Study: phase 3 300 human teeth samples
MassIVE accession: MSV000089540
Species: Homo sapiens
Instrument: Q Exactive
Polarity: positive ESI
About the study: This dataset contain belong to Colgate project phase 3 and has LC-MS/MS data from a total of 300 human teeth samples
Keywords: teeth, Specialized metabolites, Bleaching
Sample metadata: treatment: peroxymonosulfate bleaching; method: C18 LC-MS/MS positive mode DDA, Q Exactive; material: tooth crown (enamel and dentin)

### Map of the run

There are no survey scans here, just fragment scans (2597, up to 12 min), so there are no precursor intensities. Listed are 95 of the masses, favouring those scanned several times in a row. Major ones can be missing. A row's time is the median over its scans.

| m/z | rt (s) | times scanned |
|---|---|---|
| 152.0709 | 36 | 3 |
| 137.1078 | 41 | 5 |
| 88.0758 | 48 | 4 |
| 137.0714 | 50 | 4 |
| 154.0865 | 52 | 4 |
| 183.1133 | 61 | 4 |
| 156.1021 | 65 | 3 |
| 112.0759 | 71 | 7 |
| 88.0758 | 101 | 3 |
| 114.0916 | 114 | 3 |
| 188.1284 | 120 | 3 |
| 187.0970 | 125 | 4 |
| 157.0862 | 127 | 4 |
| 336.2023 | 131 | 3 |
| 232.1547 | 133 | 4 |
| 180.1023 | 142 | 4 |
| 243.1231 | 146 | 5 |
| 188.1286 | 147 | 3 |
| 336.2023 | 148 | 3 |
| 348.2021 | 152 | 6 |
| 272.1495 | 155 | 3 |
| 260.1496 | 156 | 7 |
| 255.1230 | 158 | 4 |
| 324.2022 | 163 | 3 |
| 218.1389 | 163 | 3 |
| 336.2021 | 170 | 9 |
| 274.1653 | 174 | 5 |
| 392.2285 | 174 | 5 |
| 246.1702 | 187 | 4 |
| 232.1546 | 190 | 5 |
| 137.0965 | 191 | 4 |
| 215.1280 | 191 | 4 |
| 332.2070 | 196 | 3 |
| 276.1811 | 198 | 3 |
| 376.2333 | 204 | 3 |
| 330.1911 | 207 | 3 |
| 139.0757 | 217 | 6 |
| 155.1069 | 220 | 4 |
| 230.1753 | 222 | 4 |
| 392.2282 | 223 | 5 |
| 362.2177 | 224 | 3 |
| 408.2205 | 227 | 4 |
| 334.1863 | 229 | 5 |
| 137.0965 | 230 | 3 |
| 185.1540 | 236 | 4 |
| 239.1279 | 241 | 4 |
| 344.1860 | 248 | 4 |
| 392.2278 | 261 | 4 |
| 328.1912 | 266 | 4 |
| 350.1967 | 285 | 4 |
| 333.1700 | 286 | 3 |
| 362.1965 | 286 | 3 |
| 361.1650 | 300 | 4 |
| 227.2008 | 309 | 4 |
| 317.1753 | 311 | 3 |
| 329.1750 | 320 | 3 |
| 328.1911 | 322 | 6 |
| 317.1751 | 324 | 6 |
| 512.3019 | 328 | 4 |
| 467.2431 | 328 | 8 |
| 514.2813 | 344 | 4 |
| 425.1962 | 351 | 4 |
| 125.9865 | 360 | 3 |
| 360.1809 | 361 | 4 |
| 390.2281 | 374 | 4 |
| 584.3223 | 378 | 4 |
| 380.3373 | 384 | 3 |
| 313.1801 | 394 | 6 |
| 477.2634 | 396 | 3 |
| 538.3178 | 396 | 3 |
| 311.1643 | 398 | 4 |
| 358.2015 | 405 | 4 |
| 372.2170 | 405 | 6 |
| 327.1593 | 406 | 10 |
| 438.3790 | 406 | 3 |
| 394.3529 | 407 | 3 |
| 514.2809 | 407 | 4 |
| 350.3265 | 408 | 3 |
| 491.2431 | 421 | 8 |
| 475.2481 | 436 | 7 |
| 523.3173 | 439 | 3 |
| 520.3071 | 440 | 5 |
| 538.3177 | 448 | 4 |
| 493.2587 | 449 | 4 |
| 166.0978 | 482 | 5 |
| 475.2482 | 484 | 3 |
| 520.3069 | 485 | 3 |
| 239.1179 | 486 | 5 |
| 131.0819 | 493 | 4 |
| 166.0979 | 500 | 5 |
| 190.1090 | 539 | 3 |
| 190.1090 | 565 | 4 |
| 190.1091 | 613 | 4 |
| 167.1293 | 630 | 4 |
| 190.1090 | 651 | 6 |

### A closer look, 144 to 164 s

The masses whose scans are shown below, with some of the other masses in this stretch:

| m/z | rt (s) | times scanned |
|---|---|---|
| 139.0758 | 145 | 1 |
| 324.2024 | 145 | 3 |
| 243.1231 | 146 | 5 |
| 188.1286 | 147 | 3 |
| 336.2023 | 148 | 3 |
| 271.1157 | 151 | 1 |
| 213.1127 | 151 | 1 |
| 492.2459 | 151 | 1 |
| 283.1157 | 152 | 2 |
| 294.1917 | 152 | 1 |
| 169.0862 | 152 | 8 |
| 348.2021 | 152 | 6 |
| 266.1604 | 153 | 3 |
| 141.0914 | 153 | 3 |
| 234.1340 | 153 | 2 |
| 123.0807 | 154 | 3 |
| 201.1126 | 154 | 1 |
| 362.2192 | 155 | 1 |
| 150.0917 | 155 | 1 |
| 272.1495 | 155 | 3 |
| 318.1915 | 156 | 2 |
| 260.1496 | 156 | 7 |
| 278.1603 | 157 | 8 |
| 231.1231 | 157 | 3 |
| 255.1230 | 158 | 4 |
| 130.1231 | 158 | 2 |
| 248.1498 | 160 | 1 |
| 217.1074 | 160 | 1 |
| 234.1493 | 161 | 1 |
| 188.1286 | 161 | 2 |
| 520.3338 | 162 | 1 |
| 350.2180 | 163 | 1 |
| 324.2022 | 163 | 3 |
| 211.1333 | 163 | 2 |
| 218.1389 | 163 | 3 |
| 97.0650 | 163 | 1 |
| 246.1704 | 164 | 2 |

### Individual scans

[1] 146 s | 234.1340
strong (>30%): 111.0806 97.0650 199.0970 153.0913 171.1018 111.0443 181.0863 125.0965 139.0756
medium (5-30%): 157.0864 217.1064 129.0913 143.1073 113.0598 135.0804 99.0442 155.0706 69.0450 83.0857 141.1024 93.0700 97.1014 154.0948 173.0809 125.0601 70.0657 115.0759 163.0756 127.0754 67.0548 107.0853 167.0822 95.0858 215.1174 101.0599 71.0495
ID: The ion is C10H20NO5+.
Peak formulas, by exact mass:
67.0548 C5H7+
71.0495 C4H7O+
83.0857 C6H11+
93.0700 C7H9+
95.0858 C7H11+
97.0650 C6H9O+
97.1014 C7H13+
99.0442 C5H7O2+
101.0599 C5H9O2+
107.0853 C8H11+
111.0443 C6H7O2+
111.0806 C7H11O+
113.0598 C6H9O2+
115.0759 C6H11O2+
125.0601 C7H9O2+
125.0965 C8H13O+
127.0754 C7H11O2+
129.0913 C7H13O2+
135.0804 C9H11O+
139.0756 C8H11O2+
143.1073 C8H15O2+ (loss of C2H5NO3)
153.0913 C9H13O2+
155.0706 C8H11O3+
157.0864 C8H13O3+ (loss of C2H7NO2)
163.0756 C10H11O2+
171.1018 C9H15O3+ (loss of CH5NO2)
173.0809 C8H13O4+ (loss of C2H7NO)
181.0863 C10H13O3+ (loss of 2 H2O + NH3)
199.0970 C10H15O4+ (loss of H2O + NH3)

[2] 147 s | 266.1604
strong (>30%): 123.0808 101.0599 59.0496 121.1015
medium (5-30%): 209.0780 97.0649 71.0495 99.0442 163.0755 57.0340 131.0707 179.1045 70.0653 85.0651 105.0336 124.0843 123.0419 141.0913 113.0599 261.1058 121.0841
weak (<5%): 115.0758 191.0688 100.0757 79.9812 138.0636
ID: Likely formula C11H20O6 ([M+NH4]+, ion C11H24NO6+).
Peak formulas, by exact mass:
57.0340 C3H5O+
59.0496 C3H7O+
71.0495 C4H7O+
85.0651 C5H9O+
97.0649 C6H9O+
99.0442 C5H7O2+
101.0599 C5H9O2+
105.0336 C7H5O+
113.0599 C6H9O2+
115.0758 C6H11O2+
121.1015 C9H13+
131.0707 C6H11O3+
141.0913 C8H13O2+
163.0755 C10H11O2+

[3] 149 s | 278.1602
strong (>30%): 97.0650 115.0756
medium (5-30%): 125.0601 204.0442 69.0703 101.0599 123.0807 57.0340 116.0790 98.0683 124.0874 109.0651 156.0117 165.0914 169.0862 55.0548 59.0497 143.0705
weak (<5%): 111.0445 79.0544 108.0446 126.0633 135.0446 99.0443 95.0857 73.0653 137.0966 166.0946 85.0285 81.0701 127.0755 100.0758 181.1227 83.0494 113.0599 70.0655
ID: Likely formula C12H20O6 ([M+NH4]+, ion C12H24NO6+).
Peak formulas, by exact mass:
55.0548 C4H7+
57.0340 C3H5O+
59.0497 C3H7O+
69.0703 C5H9+
79.0544 C6H7+
97.0650 C6H9O+
101.0599 C5H9O2+
109.0651 C7H9O+
111.0445 C6H7O2+
115.0756 C6H11O2+
125.0601 C7H9O2+
143.0705 C7H11O3+
165.0914 C10H13O2+
169.0862 C9H13O3+

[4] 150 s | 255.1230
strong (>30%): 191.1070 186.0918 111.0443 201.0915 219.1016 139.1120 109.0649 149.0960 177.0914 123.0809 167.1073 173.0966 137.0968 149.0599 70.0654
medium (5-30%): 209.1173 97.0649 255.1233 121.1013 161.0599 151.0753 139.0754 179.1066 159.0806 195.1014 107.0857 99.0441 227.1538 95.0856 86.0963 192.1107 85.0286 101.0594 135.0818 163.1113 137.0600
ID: Losses from the precursor: 2 H2O to 219.1016, 3 H2O to 201.0915, CH2O2 + H2O to 191.1070, C6H10O4 to 109.0649. By mass alone: 167.1073 C10H15O2+, 139.1120 C9H15O+, 137.0968 C9H13O+, 121.1013 C9H13+, 111.0443 C6H7O2+, 109.0649 C7H9O+, 107.0857 C8H11+, 99.0441 C5H7O2+, 97.0649 C6H9O+, 95.0856 C7H11+, 86.0963 C5H12N+, 85.0286 C4H5O2+, 70.0654 C4H8N+. Formula: undetermined. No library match.

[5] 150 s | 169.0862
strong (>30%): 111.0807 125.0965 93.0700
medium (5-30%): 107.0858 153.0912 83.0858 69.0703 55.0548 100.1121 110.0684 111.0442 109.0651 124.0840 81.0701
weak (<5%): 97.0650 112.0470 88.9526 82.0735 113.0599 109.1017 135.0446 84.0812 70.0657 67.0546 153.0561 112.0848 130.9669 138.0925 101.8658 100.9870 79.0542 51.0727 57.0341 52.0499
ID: The ion is C9H13O3+.
Peak formulas, by exact mass:
55.0548 C4H7+
69.0703 C5H9+
81.0701 C6H9+ (loss of C3H4O3)
83.0858 C6H11+ (loss of C3H2O3)
93.0700 C7H9+ (loss of C2H4O3)
107.0858 C8H11+ (loss of CH2O3)
109.0651 C7H9O+ (loss of C2H4O2)
111.0442 C6H7O2+ (loss of C3H6O)
111.0807 C7H11O+ (loss of C2H2O2)
125.0965 C8H13O+ (loss of CO2)

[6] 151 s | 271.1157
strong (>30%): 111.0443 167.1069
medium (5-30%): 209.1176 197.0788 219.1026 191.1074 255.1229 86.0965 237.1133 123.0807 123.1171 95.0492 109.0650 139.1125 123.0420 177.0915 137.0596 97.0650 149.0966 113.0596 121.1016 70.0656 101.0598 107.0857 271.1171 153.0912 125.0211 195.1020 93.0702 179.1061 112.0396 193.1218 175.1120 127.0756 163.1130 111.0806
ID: Appears at about the same time as scan 2, and together they fit one molecule, C11H20O6, as [M+NH4]+ there and [M+Na]+ here. Going by this scan only: By mass alone: 139.1125 C9H15O+, 127.0756 C7H11O2+, 121.1016 C9H13+, 113.0596 C6H9O2+, 112.0396 C5H6NO2+, 111.0806 C7H11O+, 109.0650 C7H9O+, 107.0857 C8H11+, 101.0598 C5H9O2+, 97.0650 C6H9O+, 95.0492 C6H7O+, 93.0702 C7H9+, 86.0965 C5H12N+, 70.0656 C4H8N+. Formula: undetermined. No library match.

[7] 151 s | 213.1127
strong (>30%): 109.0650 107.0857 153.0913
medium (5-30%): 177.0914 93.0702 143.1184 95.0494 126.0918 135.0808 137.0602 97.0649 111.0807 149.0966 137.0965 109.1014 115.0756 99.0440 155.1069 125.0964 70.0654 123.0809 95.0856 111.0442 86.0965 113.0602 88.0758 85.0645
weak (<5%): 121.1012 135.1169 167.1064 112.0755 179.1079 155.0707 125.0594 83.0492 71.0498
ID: Likely formula C11H16O4 ([M+H]+, ion C11H17O4+).
Peak formulas, by exact mass:
71.0498 C4H7O+
83.0492 C5H7O+
85.0645 C5H9O+
93.0702 C7H9+
95.0494 C6H7O+
95.0856 C7H11+
97.0649 C6H9O+
99.0440 C5H7O2+
107.0857 C8H11+
109.0650 C7H9O+
109.1014 C8H13+
111.0442 C6H7O2+
111.0807 C7H11O+
113.0602 C6H9O2+
115.0756 C6H11O2+ (loss of C5H6O2)
121.1012 C9H13+ (loss of C2H4O4)
125.0594 C7H9O2+ (loss of C4H8O2)
125.0964 C8H13O+ (loss of C3H4O3)
135.0808 C9H11O+ (loss of C2H6O3)
135.1169 C10H15+ (loss of CH2O4)
137.0602 C8H9O2+ (loss of C3H8O2)
137.0965 C9H13O+ (loss of C2H4O3)
149.0966 C10H13O+ (loss of CH2O2 + H2O)
153.0913 C9H13O2+ (loss of C2H4O2)
155.0707 C8H11O3+ (loss of C3H6O)
155.1069 C9H15O2+ (loss of C2H2O2)
167.1064 C10H15O2+ (loss of CH2O2)
177.0914 C11H13O2+ (loss of 2 H2O)

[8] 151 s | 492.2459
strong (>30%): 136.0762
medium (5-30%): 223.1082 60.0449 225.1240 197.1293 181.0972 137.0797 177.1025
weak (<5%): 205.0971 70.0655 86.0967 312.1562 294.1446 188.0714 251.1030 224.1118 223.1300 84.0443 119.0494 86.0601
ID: Likely formula C23H33N5O7 ([M+H]+, ion C23H34N5O7+). Class: Polypeptides.
Ranked candidates for C23H33N5O7 [M+H]+:
CC(C)CC(NC(=O)C1CCC(=O)N1)C(=O)NC(CO)C(=O)NC(Cc1ccc(O)cc1)C(N)=O (in silico) 0.14
something else 0.86
Peak formulas, by exact mass:
60.0449 C2H6NO+
136.0762 C8H10NO+
177.1025 C10H13N2O+
181.0972 C9H13N2O2+
197.1293 C10H17N2O2+
205.0971 C11H13N2O2+
223.1082 C11H15N2O3+
225.1240 C11H17N2O3+

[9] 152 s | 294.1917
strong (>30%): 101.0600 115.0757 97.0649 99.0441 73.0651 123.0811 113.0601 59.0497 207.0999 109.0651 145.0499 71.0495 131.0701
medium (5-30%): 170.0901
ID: Tentative composition C13H28NO6+.
Peak formulas, by exact mass:
59.0497 C3H7O+
71.0495 C4H7O+
73.0651 C4H9O+
97.0649 C6H9O+
99.0441 C5H7O2+
101.0600 C5H9O2+
109.0651 C7H9O+
113.0601 C6H9O2+
115.0757 C6H11O2+
131.0701 C6H11O3+
145.0499 C6H9O4+

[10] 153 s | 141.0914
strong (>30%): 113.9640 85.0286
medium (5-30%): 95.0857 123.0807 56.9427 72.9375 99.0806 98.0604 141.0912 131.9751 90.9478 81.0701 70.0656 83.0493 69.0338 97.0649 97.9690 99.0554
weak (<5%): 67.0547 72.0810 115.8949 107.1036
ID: Likely formula C8H12O2 ([M+H]+, ion C8H13O2+).

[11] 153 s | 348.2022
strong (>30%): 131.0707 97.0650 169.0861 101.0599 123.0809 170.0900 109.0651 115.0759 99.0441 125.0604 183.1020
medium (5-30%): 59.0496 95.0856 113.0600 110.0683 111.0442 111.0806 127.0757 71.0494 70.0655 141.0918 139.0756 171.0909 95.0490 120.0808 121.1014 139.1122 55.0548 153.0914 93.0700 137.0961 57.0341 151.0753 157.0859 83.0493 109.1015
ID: Likely formula C16H26O7 ([M+NH4]+, ion C16H30NO7+).
Peak formulas, by exact mass:
55.0548 C4H7+
57.0341 C3H5O+
59.0496 C3H7O+
71.0494 C4H7O+
83.0493 C5H7O+
93.0700 C7H9+
95.0490 C6H7O+
95.0856 C7H11+
97.0650 C6H9O+
99.0441 C5H7O2+
101.0599 C5H9O2+
109.0651 C7H9O+
109.1015 C8H13+
111.0442 C6H7O2+
111.0806 C7H11O+
113.0600 C6H9O2+
115.0759 C6H11O2+
121.1014 C9H13+
125.0604 C7H9O2+
127.0757 C7H11O2+
131.0707 C6H11O3+
137.0961 C9H13O+
139.0756 C8H11O2+
139.1122 C9H15O+
141.0918 C8H13O2+
151.0753 C9H11O2+
153.0914 C9H13O2+
157.0859 C8H13O3+
169.0861 C9H13O3+
183.1020 C10H15O3+

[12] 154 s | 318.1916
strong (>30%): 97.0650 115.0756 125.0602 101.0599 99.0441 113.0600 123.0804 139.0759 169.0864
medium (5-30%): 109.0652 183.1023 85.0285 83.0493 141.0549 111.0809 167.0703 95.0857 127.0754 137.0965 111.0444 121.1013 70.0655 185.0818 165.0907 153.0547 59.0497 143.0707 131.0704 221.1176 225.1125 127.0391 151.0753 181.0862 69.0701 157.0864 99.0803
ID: Likely formula C15H24O6 ([M+NH4]+, ion C15H28NO6+).
Peak formulas, by exact mass:
59.0497 C3H7O+
69.0701 C5H9+
83.0493 C5H7O+
85.0285 C4H5O2+
95.0857 C7H11+
97.0650 C6H9O+
99.0441 C5H7O2+
99.0803 C6H11O+
101.0599 C5H9O2+
109.0652 C7H9O+
111.0444 C6H7O2+
111.0809 C7H11O+
113.0600 C6H9O2+
115.0756 C6H11O2+
121.1013 C9H13+
125.0602 C7H9O2+
127.0391 C6H7O3+
127.0754 C7H11O2+
131.0704 C6H11O3+
137.0965 C9H13O+
139.0759 C8H11O2+
141.0549 C7H9O3+
143.0707 C7H11O3+
151.0753 C9H11O2+
153.0547 C8H9O3+
157.0864 C8H13O3+
165.0907 C10H13O2+
167.0703 C9H11O3+
169.0864 C9H13O3+
183.1023 C10H15O3+
185.0818 C9H13O4+
221.1176 C13H17O3+
225.1125 C12H17O4+

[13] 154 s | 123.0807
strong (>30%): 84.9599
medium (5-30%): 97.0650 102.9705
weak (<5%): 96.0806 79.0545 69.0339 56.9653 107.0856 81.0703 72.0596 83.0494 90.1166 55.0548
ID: Tentative composition C8H11O+. May be an in-source fragment. Some main peaks are unassigned, so the spectrum may be mixed.

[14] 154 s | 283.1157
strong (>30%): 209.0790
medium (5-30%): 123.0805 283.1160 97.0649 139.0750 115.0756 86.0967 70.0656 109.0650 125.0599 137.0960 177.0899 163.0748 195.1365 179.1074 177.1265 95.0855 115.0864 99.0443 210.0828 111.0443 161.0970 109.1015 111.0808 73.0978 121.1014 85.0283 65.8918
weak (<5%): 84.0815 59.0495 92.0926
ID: By mass alone: 125.0599 C7H9O2+, 121.1014 C9H13+, 115.0864 C5H11N2O+, 115.0756 C6H11O2+, 111.0808 C7H11O+, 111.0443 C6H7O2+, 109.1015 C8H13+, 109.0650 C7H9O+, 99.0443 C5H7O2+, 97.0649 C6H9O+, 95.0855 C7H11+, 86.0967 C5H12N+, 85.0283 C4H5O2+, 70.0656 C4H8N+. Formula: undetermined. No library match.

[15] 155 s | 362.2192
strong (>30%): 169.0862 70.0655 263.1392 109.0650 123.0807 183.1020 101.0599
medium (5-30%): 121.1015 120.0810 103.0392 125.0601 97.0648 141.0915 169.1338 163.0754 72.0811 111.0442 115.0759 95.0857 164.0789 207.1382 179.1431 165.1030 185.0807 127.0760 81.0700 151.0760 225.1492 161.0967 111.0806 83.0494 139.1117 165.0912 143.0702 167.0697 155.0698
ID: Tentative composition C17H32NO7+.
Peak formulas, by exact mass:
81.0700 C6H9+
83.0494 C5H7O+
95.0857 C7H11+
97.0648 C6H9O+
101.0599 C5H9O2+
103.0392 C4H7O3+
109.0650 C7H9O+
111.0442 C6H7O2+
111.0806 C7H11O+
115.0759 C6H11O2+
121.1015 C9H13+
125.0601 C7H9O2+
127.0760 C7H11O2+
139.1117 C9H15O+
141.0915 C8H13O2+
143.0702 C7H11O3+
151.0760 C9H11O2+
155.0698 C8H11O3+
161.0967 C11H13O+
163.0754 C10H11O2+
165.0912 C10H13O2+
167.0697 C9H11O3+
169.0862 C9H13O3+
179.1431 C12H19O+
183.1020 C10H15O3+
185.0807 C9H13O4+
225.1492 C13H21O3+

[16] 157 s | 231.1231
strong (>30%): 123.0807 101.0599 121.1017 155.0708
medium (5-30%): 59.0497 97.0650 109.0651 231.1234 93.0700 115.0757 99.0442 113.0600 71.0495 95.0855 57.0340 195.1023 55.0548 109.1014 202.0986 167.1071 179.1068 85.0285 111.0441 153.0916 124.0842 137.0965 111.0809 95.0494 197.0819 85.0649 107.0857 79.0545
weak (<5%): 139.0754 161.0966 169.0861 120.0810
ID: Tentative composition C11H19O5+.
Peak formulas, by exact mass:
55.0548 C4H7+
57.0340 C3H5O+
59.0497 C3H7O+
71.0495 C4H7O+
79.0545 C6H7+
85.0285 C4H5O2+
85.0649 C5H9O+
93.0700 C7H9+
95.0494 C6H7O+
95.0855 C7H11+
97.0650 C6H9O+
99.0442 C5H7O2+
101.0599 C5H9O2+
107.0857 C8H11+
109.0651 C7H9O+
109.1014 C8H13+
111.0441 C6H7O2+
111.0809 C7H11O+
113.0600 C6H9O2+
115.0757 C6H11O2+
121.1017 C9H13+
137.0965 C9H13O+ (loss of C2H6O4)
139.0754 C8H11O2+ (loss of C3H8O3)
153.0916 C9H13O2+ (loss of C2H6O3)
155.0708 C8H11O3+ (loss of C3H8O2)
167.1071 C10H15O2+ (loss of CH2O2 + H2O)
169.0861 C9H13O3+ (loss of C2H6O2)
195.1023 C11H15O3+ (loss of 2 H2O)
197.0819 C10H13O4+
231.1234 precursor

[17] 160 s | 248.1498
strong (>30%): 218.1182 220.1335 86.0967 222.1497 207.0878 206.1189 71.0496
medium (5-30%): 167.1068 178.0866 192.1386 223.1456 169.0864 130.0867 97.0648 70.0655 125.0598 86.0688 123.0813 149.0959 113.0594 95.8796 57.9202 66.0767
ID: Tentative composition C11H22NO5+. A better scan would help confirm this. Some main peaks are unassigned, so the spectrum may be mixed.

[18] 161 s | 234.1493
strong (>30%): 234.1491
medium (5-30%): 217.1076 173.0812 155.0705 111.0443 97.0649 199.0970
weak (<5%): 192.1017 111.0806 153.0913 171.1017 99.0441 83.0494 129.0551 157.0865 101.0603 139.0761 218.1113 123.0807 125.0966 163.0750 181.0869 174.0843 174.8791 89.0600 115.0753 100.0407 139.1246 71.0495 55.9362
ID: Tentative composition C14H20NO2+. This ion alone may not settle the call.

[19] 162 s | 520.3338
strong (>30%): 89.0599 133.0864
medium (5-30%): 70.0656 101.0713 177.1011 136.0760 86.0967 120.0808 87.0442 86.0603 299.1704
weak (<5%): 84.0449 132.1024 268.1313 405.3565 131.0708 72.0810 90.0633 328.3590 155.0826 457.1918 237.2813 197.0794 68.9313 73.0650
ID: Tentative composition C22H50NO12+. Class: Organooxygen compounds.
Peak formulas, by exact mass:
87.0442 C4H7O2+
89.0599 C4H9O2+
133.0864 C6H13O3+
299.1704 C12H27O8+

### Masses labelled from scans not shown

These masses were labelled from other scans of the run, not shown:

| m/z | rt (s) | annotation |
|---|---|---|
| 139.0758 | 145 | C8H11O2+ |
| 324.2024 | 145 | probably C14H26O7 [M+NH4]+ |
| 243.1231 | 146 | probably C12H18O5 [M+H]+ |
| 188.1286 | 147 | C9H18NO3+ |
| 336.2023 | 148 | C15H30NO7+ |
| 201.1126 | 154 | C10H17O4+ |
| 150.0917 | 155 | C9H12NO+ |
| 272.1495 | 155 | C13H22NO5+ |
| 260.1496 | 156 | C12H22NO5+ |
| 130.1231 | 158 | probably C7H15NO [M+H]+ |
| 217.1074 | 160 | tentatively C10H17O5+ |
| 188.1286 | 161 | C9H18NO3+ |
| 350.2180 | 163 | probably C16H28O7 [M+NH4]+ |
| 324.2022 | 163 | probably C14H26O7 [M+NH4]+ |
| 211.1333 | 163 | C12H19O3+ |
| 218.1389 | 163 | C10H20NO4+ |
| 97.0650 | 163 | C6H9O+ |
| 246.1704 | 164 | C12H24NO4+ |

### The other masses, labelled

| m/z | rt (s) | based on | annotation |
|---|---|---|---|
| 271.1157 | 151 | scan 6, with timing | probably [M+Na]+ of the molecule that gives 266.1604 (C11H20O6) |
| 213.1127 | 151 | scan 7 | probably C11H16O4 [M+H]+ |
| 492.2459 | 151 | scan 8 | probably C23H33N5O7 [M+H]+ |
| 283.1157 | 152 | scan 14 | unknown |
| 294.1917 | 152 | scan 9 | tentatively C13H28NO6+ |
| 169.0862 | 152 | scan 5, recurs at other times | C9H13O3+ (perhaps background, or a peak's tail) |
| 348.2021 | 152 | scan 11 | probably C16H26O7 [M+NH4]+ |
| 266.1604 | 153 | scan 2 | probably C11H20O6 [M+NH4]+ |
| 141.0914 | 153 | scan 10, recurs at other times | probably C8H12O2 [M+H]+ (perhaps background, or a peak's tail) |
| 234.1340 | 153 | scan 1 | C10H20NO5+ |
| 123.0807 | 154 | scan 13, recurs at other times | tentatively C8H11O+ (the spectrum may be mixed) (perhaps background, or a peak's tail) |
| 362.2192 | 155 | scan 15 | tentatively C17H32NO7+ |
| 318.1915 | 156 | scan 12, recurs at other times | probably C15H24O6 [M+NH4]+ (perhaps background, or a peak's tail) |
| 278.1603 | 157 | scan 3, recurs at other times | probably C12H20O6 [M+NH4]+ (perhaps background, or a peak's tail) |
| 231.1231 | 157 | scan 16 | tentatively C11H19O5+ |
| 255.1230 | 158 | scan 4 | unknown |
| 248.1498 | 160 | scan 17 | tentatively C11H22NO5+ (the spectrum may be mixed) |
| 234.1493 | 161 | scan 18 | tentatively C14H20NO2+ |
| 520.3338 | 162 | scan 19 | tentatively C22H50NO12+ |

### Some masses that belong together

- At 153 s, 2 masses probably come from one molecule, C11H20O6: 266.1604 [M+NH4]+ and 271.1157 [M+Na]+.